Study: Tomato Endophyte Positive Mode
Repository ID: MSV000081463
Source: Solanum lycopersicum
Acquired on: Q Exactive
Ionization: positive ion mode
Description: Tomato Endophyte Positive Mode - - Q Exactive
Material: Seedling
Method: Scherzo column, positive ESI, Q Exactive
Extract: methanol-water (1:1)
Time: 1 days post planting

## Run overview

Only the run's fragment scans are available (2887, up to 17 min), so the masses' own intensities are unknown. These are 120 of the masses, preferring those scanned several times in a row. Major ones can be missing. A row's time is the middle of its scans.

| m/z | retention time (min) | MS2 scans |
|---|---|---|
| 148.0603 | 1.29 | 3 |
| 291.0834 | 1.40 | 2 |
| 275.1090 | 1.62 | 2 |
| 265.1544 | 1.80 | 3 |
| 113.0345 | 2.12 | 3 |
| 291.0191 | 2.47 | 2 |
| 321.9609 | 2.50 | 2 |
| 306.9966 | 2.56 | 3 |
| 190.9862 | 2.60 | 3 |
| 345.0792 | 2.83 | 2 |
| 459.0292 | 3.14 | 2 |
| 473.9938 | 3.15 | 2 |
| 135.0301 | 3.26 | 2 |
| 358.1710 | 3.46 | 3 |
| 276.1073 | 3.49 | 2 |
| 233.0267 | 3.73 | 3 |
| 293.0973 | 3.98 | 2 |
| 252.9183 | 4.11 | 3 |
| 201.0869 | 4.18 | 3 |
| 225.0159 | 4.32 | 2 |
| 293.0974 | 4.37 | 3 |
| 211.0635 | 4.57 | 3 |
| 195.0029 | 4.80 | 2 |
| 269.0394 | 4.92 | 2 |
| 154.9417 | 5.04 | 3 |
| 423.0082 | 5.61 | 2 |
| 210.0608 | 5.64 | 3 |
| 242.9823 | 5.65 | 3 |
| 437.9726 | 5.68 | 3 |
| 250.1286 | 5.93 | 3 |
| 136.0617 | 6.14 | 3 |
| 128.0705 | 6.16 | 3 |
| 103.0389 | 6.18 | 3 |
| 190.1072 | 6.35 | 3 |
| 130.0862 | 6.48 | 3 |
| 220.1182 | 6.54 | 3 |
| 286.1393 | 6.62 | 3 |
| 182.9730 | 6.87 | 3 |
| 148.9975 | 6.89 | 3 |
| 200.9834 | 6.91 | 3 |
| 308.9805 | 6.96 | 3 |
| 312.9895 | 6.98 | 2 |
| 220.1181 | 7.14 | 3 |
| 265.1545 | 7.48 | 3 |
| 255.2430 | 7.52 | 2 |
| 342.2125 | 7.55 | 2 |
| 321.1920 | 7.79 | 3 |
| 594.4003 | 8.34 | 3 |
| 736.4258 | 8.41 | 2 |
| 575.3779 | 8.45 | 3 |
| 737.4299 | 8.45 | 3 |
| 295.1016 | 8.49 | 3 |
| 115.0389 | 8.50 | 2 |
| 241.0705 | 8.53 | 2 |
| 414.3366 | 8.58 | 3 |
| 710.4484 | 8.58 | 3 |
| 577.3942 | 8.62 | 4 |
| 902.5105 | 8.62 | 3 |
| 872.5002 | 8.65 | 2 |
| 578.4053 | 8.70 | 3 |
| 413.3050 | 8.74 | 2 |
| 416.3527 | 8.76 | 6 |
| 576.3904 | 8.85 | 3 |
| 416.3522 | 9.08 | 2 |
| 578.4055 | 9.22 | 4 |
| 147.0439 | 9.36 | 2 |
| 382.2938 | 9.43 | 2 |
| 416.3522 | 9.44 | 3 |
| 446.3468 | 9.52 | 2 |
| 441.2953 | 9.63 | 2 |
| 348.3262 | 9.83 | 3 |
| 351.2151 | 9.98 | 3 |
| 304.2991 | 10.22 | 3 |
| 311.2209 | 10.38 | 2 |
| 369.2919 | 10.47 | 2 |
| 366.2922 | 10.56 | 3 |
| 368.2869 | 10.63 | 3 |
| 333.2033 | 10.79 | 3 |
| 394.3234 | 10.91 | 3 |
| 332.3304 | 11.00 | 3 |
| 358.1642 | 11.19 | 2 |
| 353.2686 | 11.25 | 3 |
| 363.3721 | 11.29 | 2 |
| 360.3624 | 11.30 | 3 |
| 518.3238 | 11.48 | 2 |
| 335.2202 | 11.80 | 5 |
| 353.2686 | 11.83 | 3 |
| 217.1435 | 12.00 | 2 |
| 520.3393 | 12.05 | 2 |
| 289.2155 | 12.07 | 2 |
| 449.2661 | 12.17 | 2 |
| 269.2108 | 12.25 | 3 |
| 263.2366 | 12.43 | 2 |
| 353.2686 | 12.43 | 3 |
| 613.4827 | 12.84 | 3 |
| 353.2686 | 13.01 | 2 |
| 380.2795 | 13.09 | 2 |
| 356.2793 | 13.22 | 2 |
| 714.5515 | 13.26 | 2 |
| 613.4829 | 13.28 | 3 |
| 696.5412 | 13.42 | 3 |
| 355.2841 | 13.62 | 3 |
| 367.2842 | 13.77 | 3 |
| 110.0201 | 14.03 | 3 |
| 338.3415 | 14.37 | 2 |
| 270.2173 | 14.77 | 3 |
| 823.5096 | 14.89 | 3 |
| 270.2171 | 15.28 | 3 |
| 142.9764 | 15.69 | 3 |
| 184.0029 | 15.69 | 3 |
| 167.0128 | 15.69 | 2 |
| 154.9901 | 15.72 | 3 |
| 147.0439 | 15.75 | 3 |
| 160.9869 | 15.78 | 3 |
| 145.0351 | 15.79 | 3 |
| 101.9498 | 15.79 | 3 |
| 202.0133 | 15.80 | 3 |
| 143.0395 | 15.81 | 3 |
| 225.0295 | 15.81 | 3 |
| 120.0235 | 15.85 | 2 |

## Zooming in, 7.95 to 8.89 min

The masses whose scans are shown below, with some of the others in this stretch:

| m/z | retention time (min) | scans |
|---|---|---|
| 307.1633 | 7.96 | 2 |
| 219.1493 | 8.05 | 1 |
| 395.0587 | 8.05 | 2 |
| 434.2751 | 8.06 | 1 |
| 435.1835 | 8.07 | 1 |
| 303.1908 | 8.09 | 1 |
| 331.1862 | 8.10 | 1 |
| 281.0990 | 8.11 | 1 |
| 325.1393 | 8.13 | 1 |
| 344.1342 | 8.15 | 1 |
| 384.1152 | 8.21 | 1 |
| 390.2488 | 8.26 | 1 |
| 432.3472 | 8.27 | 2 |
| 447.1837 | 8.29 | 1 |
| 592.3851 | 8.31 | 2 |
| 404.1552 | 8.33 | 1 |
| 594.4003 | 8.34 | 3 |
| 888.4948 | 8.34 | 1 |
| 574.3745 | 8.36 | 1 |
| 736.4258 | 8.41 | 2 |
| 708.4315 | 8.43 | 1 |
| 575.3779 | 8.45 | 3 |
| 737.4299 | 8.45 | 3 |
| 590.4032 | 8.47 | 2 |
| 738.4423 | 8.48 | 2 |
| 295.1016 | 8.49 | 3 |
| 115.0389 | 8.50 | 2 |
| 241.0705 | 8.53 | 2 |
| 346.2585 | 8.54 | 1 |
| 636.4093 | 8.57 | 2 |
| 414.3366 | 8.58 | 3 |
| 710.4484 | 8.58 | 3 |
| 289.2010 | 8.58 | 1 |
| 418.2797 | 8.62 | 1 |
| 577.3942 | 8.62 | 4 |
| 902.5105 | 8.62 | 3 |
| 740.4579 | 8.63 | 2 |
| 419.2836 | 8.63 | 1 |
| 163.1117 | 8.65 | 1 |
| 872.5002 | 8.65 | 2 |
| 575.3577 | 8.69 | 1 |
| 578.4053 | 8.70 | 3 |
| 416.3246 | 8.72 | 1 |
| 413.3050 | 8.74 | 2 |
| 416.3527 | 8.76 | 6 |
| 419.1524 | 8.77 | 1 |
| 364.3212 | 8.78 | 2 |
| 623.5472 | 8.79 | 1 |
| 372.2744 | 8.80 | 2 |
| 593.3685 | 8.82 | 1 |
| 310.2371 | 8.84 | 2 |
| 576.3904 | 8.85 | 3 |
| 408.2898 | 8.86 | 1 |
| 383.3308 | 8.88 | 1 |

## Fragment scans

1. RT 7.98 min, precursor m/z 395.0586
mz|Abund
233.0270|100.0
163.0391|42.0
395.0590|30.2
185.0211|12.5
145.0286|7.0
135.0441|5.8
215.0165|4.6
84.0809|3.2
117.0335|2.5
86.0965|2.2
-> [M+Na]+ of C15H16O11; best candidate, uncertain: 2-O-caffeoylglucaric acid, O=C(C=Cc1ccc(O)c(O)c1)OC(C(=O)O)C(O)C(O)C(O)C(=O)O. (p = 0.60). Class: Organooxygen compounds.
Candidates for C15H16O11 [M+Na]+, with the chance of each: 2-O-caffeoylglucaric acid, O=C(C=Cc1ccc(O)c(O)c1)OC(C(=O)O)C(O)C(O)C(O)C(=O)O: 60%; O=C(C=Cc1ccc(O)c(O)c1)OC(=O)C(O)C(O)C(O)C(O)C(=O)O: 4%; not listed: 36%
Peak assignments: 395.0590 precursor; 233.0270 C6H10NaO8+; 215.0165 C6H8NaO7+; 185.0211 C9H6NaO3+; 163.0391 C9H7O3+; 145.0286 C9H5O2+; 135.0441 C8H7O2+

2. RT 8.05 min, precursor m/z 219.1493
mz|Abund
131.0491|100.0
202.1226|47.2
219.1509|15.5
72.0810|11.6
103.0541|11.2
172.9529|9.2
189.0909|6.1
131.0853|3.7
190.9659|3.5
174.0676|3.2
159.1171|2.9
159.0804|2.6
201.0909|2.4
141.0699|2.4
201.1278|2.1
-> [M+H]+ of C13H18N2O; best candidate, uncertain: Cinnamoyl putrescin, NCCCCNC(=O)C=Cc1ccccc1. (p = 0.65). Class: Cinnamic acids and derivatives.
Candidates for C13H18N2O [M+H]+, with the chance of each: Cinnamoyl putrescin, NCCCCNC(=O)C=Cc1ccccc1: 65%; not listed: 35%
Peak assignments: 219.1509 precursor; 202.1226 C13H16NO+ loss of NH3; 131.0491 C9H7O+ loss of C4H12N2; 103.0541 C8H7+; 72.0810 C4H10N+

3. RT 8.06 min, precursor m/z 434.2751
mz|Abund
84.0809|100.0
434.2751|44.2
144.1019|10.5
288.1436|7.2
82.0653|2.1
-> Small ions: 144.1019 C7H14NO2+, 84.0809 C5H10N+. Candidate ion formulas, none certain: C21H40NO8+, score 0.86.

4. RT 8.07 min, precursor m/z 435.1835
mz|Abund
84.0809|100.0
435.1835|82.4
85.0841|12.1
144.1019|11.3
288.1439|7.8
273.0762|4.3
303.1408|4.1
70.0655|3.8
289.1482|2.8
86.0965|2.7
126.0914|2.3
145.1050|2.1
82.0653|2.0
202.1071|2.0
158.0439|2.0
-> Small ions: 144.1019 C7H14NO2+, 84.0809 C5H10N+.

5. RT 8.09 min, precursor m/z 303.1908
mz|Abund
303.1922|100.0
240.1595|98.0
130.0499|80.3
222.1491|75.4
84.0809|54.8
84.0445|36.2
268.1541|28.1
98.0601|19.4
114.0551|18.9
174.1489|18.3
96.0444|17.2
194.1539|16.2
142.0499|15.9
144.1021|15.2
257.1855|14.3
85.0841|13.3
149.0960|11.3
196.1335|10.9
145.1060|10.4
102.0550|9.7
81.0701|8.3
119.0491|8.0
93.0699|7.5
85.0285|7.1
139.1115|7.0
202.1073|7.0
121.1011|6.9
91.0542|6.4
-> Ion formula probably C14H27N2O5+. Another ion of the same compound would help confirm this. (p = 0.61).
Peak assignments: 303.1922 precursor; 268.1541 C14H22NO4+ loss of H2O + NH3; 257.1855 C13H25N2O3+ loss of CH2O2; 240.1595 C13H22NO3+ loss of CH5NO2; 222.1491 C13H20NO2+; 202.1073 C9H16NO4+; 196.1335 C11H18NO2+; 194.1539 C12H20NO+; 174.1489 C9H20NO2+; 149.0960 C10H13O+; 144.1021 C7H14NO2+; 142.0499 C6H8NO3+; 139.1115 C9H15O+; 130.0499 C5H8NO3+; 121.1011 C9H13+; 119.0491 C8H7O+; 114.0551 C5H8NO2+; 102.0550 C4H8NO2+; 98.0601 C5H8NO+; 96.0444 C5H6NO+; 93.0699 C7H9+; 91.0542 C7H7+; 85.0285 C4H5O2+; 84.0809 C5H10N+; 84.0445 C4H6NO+; 81.0701 C6H9+

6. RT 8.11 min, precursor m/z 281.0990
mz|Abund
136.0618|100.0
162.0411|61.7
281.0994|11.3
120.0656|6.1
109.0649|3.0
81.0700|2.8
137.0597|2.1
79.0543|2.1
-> [M+H]+ of C10H12N6O4; best candidate, uncertain: 3-hydroxy-2-(7H-purin-6-ylcarbamoylamino)butanoic acid, CC(O)C(NC(=O)Nc1ncnc2nc[nH]c12)C(=O)O. (p = 0.65).
Candidates for C10H12N6O4 [M+H]+, with the chance of each: 3-hydroxy-2-(7H-purin-6-ylcarbamoylamino)butanoic acid, CC(O)C(NC(=O)Nc1ncnc2nc[nH]c12)C(=O)O: 65%; not listed: 35%
Peak assignments: 281.0994 precursor; 162.0411 C6H4N5O+; 136.0618 C5H6N5+; 120.0656 C4H10NO3+

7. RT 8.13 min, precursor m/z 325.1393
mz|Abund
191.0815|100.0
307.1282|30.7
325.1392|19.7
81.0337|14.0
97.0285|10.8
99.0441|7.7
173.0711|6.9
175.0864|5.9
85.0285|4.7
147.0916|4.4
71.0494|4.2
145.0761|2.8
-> Likely Quinoxalinedione + 2Methyl +, Cc1cc2[nH]c(=O)c(=O)n(CC(O)C(O)C(O)CO)c2cc1C (C15H20N2O6, [M+H]+). (p = 0.78). Class: Diazanaphthalenes.
Candidates for C15H20N2O6 [M+H]+, with the chance of each: Quinoxalinedione + 2Methyl +, Cc1cc2[nH]c(=O)c(=O)n(CC(O)C(O)C(O)CO)c2cc1C: 78%; not listed: 22%
Peak assignments: 325.1392 precursor; 307.1282 C15H19N2O5+ loss of H2O; 191.0815 C10H11N2O2+; 175.0864 C10H11N2O+; 173.0711 C10H9N2O+; 147.0916 C9H11N2+; 99.0441 C5H7O2+; 97.0285 C5H5O2+; 85.0285 C4H5O2+; 81.0337 C5H5O+; 71.0494 C4H7O+

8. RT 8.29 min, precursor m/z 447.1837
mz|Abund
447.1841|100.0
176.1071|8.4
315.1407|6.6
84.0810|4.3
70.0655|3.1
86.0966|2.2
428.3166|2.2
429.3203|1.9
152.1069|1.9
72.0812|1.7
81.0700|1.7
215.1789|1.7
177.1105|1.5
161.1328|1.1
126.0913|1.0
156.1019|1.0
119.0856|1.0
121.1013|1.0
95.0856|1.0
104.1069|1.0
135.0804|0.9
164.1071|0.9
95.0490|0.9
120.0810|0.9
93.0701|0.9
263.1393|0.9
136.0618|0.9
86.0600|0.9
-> Precursor loses C5H8O4 to 315.1407. Small ions: 164.1071 C10H14NO+, 161.1328 C12H17+, 156.1019 C8H14NO2+, 152.1069 C9H14NO+, 136.0618 C5H6N5+, 135.0804 C9H11O+, 126.0913 C7H12NO+, 121.1013 C9H13+, 120.0810 C8H10N+, 119.0856 C9H11+, 104.1069 C5H14NO+, 95.0856 C7H11+, 95.0490 C6H7O+, 93.0701 C7H9+, 86.0966 C5H12N+, 86.0600 C4H8NO+, 84.0810 C5H10N+, 81.0700 C6H9+, 72.0812 C4H10N+, 70.0655 C4H8N+.

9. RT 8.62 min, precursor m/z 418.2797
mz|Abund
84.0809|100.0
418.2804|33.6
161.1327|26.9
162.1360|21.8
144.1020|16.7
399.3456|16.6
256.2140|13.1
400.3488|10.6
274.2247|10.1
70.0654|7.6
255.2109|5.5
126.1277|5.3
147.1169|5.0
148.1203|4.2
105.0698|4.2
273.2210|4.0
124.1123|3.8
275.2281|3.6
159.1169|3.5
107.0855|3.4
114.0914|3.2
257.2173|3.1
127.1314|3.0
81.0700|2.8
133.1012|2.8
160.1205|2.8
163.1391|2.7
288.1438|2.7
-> Ion formula probably C21H40NO7+. A better scan would help confirm this. (p = 0.75).
Peak assignments: 418.2804 precursor; 273.2210 C19H29O+; 255.2109 C19H27+; 161.1327 C12H17+; 147.1169 C11H15+; 105.0698 C8H9+

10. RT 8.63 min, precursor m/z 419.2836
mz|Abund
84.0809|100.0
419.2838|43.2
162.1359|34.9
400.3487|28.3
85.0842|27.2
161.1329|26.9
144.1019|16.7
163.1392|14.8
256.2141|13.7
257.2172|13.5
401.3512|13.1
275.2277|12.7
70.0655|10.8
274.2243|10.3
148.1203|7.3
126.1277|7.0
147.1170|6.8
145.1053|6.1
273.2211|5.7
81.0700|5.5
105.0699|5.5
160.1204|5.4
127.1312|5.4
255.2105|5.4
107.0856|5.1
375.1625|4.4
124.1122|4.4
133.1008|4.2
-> Small ions: 161.1329 C12H17+, 147.1170 C11H15+, 144.1019 C7H14NO2+, 126.1277 C8H16N+, 107.0856 C8H11+, 105.0699 C8H9+, 84.0809 C5H10N+, 81.0700 C6H9+, 70.0655 C4H8N+.

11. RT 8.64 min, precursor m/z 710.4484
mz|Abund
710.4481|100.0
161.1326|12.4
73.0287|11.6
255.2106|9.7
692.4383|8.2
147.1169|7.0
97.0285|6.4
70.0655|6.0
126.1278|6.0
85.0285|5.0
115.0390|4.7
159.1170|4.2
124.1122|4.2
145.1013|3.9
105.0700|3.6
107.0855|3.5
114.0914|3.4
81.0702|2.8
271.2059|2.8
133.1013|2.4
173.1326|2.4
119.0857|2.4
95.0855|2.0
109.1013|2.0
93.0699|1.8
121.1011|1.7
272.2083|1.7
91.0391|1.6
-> Tentatively CC1CCC2(NC1)OC1CC3C4CCC5CC(OC6OC(CO)C(OC7OCC(O)C(O)C7O)C(O)C6O)CCC5(C)C4CCC3(C)C1C2C or a related isomer (C38H63NO11, [M+H]+). (p = 0.51). Class: Steroids and steroid derivatives.
Candidates for C38H63NO11 [M+H]+, with the chance of each: CC1CCC2(NC1)OC1CC3C4CCC5CC(OC6OC(CO)C(OC7OCC(O)C(O)C7O)C(O)C6O)CCC5(C)C4CCC3(C)C1C2C: 33%; CC1CCC2(NC1)OC1CC3C4CCC5CC(OC6OC(CO)C(O)C(OC7OCC(O)C(O)C7O)C6O)CCC5(C)C4CCC3(C)C1C2C: 4%; CC1CCC2(NC1)OC1CC3C4CCC5CC(OC6OC(COC7OCC(O)C(O)C7O)C(O)C(O)C6O)CCC5(C)C4CCC3(C)C1C2C: 3%; not listed: 60%
Peak assignments: 710.4481 precursor; 692.4383 C38H62NO10+ loss of H2O; 271.2059 C19H27O+; 255.2106 C19H27+; 173.1326 C13H17+; 161.1326 C12H17+; 159.1170 C12H15+; 147.1169 C11H15+; 145.1013 C11H13+; 133.1013 C10H13+; 126.1278 C8H16N+; 124.1122 C8H14N+; 121.1011 C9H13+; 119.0857 C9H11+; 115.0390 C5H7O3+; 114.0914 C6H12NO+; 109.1013 C8H13+; 107.0855 C8H11+; 105.0700 C8H9+; 97.0285 C5H5O2+; 95.0855 C7H11+; 93.0699 C7H9+; 91.0391 C3H7O3+; 85.0285 C4H5O2+; 81.0702 C6H9+; 73.0287 C3H5O2+; 70.0655 C4H8N+

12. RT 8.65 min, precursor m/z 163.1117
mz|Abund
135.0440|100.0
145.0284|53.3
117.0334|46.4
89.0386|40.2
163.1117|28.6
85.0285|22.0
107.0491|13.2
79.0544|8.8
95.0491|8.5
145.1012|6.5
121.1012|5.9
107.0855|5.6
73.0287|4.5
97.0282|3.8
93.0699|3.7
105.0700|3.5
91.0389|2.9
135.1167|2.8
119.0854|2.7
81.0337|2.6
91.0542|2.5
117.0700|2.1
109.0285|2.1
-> The ion is C11H15O+. Much of the strong signal is not assigned to this ion.

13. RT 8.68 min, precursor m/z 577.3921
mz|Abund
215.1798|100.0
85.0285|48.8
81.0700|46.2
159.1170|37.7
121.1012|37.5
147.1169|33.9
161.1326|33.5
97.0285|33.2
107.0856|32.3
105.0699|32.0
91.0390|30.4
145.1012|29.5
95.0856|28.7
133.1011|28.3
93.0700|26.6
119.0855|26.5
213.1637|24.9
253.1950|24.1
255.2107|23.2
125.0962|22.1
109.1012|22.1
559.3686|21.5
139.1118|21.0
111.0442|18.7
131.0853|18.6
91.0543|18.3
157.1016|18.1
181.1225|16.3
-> C33H54NO7+; most likely C33H53NO7 as [M+H]+. No structure assigned. (p = 0.83) Class: Steroids and steroid derivatives. The selected precursor is its M+1 isotope peak.

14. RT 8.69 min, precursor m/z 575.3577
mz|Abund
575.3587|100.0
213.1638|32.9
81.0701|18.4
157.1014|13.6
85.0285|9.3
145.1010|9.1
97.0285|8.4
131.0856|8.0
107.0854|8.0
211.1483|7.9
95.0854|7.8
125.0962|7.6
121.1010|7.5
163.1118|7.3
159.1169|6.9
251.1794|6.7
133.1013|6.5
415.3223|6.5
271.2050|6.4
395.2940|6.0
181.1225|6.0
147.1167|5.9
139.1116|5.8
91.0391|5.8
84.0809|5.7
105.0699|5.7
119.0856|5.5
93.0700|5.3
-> Precursor loses C6H12O6 to 395.2940. Small ions: 163.1118 C11H15O+, 159.1169 C12H15+, 157.1014 C12H13+, 147.1167 C11H15+, 145.1010 C11H13+, 139.1116 C9H15O+, 133.1013 C10H13+, 131.0856 C10H11+, 125.0962 C8H13O+, 121.1010 C9H13+, 119.0856 C9H11+, 107.0854 C8H11+, 105.0699 C8H9+, 97.0285 C5H5O2+, 95.0854 C7H11+, 93.0700 C7H9+, 91.0391 C3H7O3+, 85.0285 C4H5O2+, 84.0809 C5H10N+, 81.0701 C6H9+.

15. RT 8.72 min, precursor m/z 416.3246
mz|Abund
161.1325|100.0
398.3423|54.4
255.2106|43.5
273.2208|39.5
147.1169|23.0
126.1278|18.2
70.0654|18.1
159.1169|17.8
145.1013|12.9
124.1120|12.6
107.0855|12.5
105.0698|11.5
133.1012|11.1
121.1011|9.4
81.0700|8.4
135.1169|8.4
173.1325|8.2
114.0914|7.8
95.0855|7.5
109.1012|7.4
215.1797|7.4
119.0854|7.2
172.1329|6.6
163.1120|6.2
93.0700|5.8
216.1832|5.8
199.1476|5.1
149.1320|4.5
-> Small ions: 173.1325 C13H17+, 163.1120 C11H15O+, 161.1325 C12H17+, 159.1169 C12H15+, 147.1169 C11H15+, 145.1013 C11H13+, 135.1169 C10H15+, 133.1012 C10H13+, 126.1278 C8H16N+, 124.1120 C8H14N+, 121.1011 C9H13+, 119.0854 C9H11+, 114.0914 C6H12NO+, 109.1012 C8H13+, 107.0855 C8H11+, 105.0698 C8H9+, 95.0855 C7H11+, 93.0700 C7H9+, 81.0700 C6H9+, 70.0654 C4H8N+.

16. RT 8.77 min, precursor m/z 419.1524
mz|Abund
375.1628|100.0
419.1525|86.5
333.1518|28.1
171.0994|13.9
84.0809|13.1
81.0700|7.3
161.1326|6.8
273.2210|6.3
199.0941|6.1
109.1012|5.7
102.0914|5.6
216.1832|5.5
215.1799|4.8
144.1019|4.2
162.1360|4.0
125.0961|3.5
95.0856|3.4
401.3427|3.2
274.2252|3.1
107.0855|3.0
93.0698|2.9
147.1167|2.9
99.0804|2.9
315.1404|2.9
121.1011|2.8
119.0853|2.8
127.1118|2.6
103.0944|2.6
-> Precursor loses CO2 to 375.1628, C3H2O3 to 333.1518. Small ions: 161.1326 C12H17+, 109.1012 C8H13+, 102.0914 C5H12NO+, 84.0809 C5H10N+, 81.0700 C6H9+.

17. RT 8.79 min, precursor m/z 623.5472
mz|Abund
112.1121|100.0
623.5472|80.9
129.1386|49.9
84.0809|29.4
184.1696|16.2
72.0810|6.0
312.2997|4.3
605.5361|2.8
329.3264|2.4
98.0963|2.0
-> Small ions: 129.1386 C7H17N2+, 112.1121 C7H14N+, 84.0809 C5H10N+, 72.0810 C4H10N+. Candidate ion formulas, none certain: C36H71N4O4+, score 0.27.

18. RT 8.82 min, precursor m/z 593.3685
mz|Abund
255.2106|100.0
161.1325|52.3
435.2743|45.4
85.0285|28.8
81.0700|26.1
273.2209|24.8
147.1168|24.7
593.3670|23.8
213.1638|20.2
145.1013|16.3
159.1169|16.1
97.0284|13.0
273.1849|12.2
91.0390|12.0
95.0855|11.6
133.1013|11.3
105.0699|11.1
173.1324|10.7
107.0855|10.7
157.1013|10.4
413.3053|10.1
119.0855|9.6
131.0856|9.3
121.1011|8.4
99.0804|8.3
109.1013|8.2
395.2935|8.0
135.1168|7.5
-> C33H53O9+; most likely C33H52O9 as [M+H]+. No structure assigned. (p = 0.71).
Peak assignments: 593.3670 precursor; 435.2743 C25H39O6+; 413.3053 C27H41O3+; 395.2935 C27H39O2+; 273.2209 C19H29O+; 273.1849 C18H25O2+; 255.2106 C19H27+; 213.1638 C16H21+; 173.1324 C13H17+; 161.1325 C12H17+; 159.1169 C12H15+; 157.1013 C12H13+; 147.1168 C11H15+; 145.1013 C11H13+; 135.1168 C10H15+; 133.1013 C10H13+; 131.0856 C10H11+; 121.1011 C9H13+; 119.0855 C9H11+; 109.1013 C8H13+; 107.0855 C8H11+; 105.0699 C8H9+; 99.0804 C6H11O+; 97.0284 C5H5O2+; 95.0855 C7H11+; 91.0390 C3H7O3+; 85.0285 C4H5O2+; 81.0700 C6H9+

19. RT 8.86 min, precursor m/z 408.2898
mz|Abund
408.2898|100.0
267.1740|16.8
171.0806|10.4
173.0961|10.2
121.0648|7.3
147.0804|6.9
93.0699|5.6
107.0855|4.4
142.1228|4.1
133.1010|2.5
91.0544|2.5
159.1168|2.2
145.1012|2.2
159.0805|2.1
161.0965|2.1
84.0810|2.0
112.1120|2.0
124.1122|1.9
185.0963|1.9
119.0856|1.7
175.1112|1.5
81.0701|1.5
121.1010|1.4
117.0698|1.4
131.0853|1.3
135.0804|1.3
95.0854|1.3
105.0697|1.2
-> C27H38NO2+; most likely C27H37NO2 as [M+H]+. No structure assigned. (p = 0.87).
Peak assignments: 408.2898 precursor; 267.1740 C19H23O+; 185.0963 C13H13O+; 175.1112 C12H15O+; 173.0961 C12H13O+; 171.0806 C12H11O+; 161.0965 C11H13O+; 159.1168 C12H15+; 159.0805 C11H11O+; 147.0804 C10H11O+; 145.1012 C11H13+; 142.1228 C8H16NO+; 135.0804 C9H11O+; 133.1010 C10H13+; 131.0853 C10H11+; 124.1122 C8H14N+; 121.1010 C9H13+; 121.0648 C8H9O+; 119.0856 C9H11+; 117.0698 C9H9+; 112.1120 C7H14N+; 107.0855 C8H11+; 105.0697 C8H9+; 95.0854 C7H11+; 93.0699 C7H9+; 91.0544 C7H7+; 84.0810 C5H10N+; 81.0701 C6H9+

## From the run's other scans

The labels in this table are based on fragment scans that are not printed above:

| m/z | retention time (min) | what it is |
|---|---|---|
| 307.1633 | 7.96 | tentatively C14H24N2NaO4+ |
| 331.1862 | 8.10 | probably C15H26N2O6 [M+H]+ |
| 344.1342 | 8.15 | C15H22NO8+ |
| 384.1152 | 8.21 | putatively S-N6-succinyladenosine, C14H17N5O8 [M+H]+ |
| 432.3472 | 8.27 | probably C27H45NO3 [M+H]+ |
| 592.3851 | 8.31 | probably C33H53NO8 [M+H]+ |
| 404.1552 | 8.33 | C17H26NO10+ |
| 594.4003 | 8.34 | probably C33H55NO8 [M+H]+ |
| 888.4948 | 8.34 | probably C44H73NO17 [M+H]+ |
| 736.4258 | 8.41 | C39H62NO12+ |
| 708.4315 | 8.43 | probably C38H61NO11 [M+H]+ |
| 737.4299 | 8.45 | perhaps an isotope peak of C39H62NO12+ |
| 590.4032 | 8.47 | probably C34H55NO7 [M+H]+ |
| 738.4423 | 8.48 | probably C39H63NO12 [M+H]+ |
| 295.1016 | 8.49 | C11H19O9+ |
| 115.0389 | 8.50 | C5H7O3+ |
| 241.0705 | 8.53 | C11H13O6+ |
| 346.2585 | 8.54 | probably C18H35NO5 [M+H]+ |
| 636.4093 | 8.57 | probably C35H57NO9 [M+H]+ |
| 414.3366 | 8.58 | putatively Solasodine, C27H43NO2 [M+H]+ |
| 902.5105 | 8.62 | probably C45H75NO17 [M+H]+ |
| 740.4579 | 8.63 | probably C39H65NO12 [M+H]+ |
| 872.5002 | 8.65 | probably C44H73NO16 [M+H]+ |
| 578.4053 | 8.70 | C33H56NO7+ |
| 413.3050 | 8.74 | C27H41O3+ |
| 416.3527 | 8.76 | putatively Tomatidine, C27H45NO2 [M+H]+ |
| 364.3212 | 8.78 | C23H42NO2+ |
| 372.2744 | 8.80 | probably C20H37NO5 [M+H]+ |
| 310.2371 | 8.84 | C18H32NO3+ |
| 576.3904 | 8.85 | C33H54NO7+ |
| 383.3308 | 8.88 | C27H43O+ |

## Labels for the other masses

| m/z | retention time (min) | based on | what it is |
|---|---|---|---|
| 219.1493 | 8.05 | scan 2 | tentatively Cinnamoyl putrescin, C13H18N2O [M+H]+ |
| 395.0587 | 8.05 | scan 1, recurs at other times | tentatively 2-O-caffeoylglucaric acid, C15H16O11 [M+Na]+ (perhaps background, or a peak's tail) |
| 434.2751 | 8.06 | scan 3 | unlabelled |
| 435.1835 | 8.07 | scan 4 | unlabelled |
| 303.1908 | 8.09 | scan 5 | tentatively C14H27N2O5+ |
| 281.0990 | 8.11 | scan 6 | tentatively 3-hydroxy-2-(7H-purin-6-ylcarbamoylamino)butanoic acid, C10H12N6O4 [M+H]+ |
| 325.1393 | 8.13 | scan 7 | likely Quinoxalinedione + 2Methyl +, C15H20N2O6 [M+H]+ |
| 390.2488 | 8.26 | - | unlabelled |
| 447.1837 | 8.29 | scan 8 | unlabelled |
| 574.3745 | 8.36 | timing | probably [M+H-H2O]+ of the molecule that gives 592.3851 (C33H53NO8) |
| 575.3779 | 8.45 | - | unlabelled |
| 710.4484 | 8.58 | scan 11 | tentatively CC1CCC2(NC1)OC1CC3C4CCC5CC(OC6OC(CO)C(OC7OCC(O)C(O)C7O)C(O)C6O)CCC5(C)C4CCC3(C)C1C2C or an isomer, C38H63NO11 [M+H]+ |
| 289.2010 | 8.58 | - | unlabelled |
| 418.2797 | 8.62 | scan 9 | tentatively C21H40NO7+ |
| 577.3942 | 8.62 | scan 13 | perhaps an isotope peak of C33H54NO7+ |
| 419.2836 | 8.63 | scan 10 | unlabelled |
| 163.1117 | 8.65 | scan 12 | probably C11H15O+ (the spectrum may be mixed) |
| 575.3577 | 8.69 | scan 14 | unlabelled |
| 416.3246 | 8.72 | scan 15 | unlabelled |
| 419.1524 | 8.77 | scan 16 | unlabelled |
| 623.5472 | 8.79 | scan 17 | unlabelled |
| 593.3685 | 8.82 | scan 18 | probably C33H52O9 [M+H]+ |
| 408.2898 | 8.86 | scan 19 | probably C27H37NO2 [M+H]+ |

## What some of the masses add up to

- At 8.31 min, 2 masses probably come from one molecule, C33H53NO8: 592.3851 [M+H]+ and 574.3745 [M+H-H2O]+.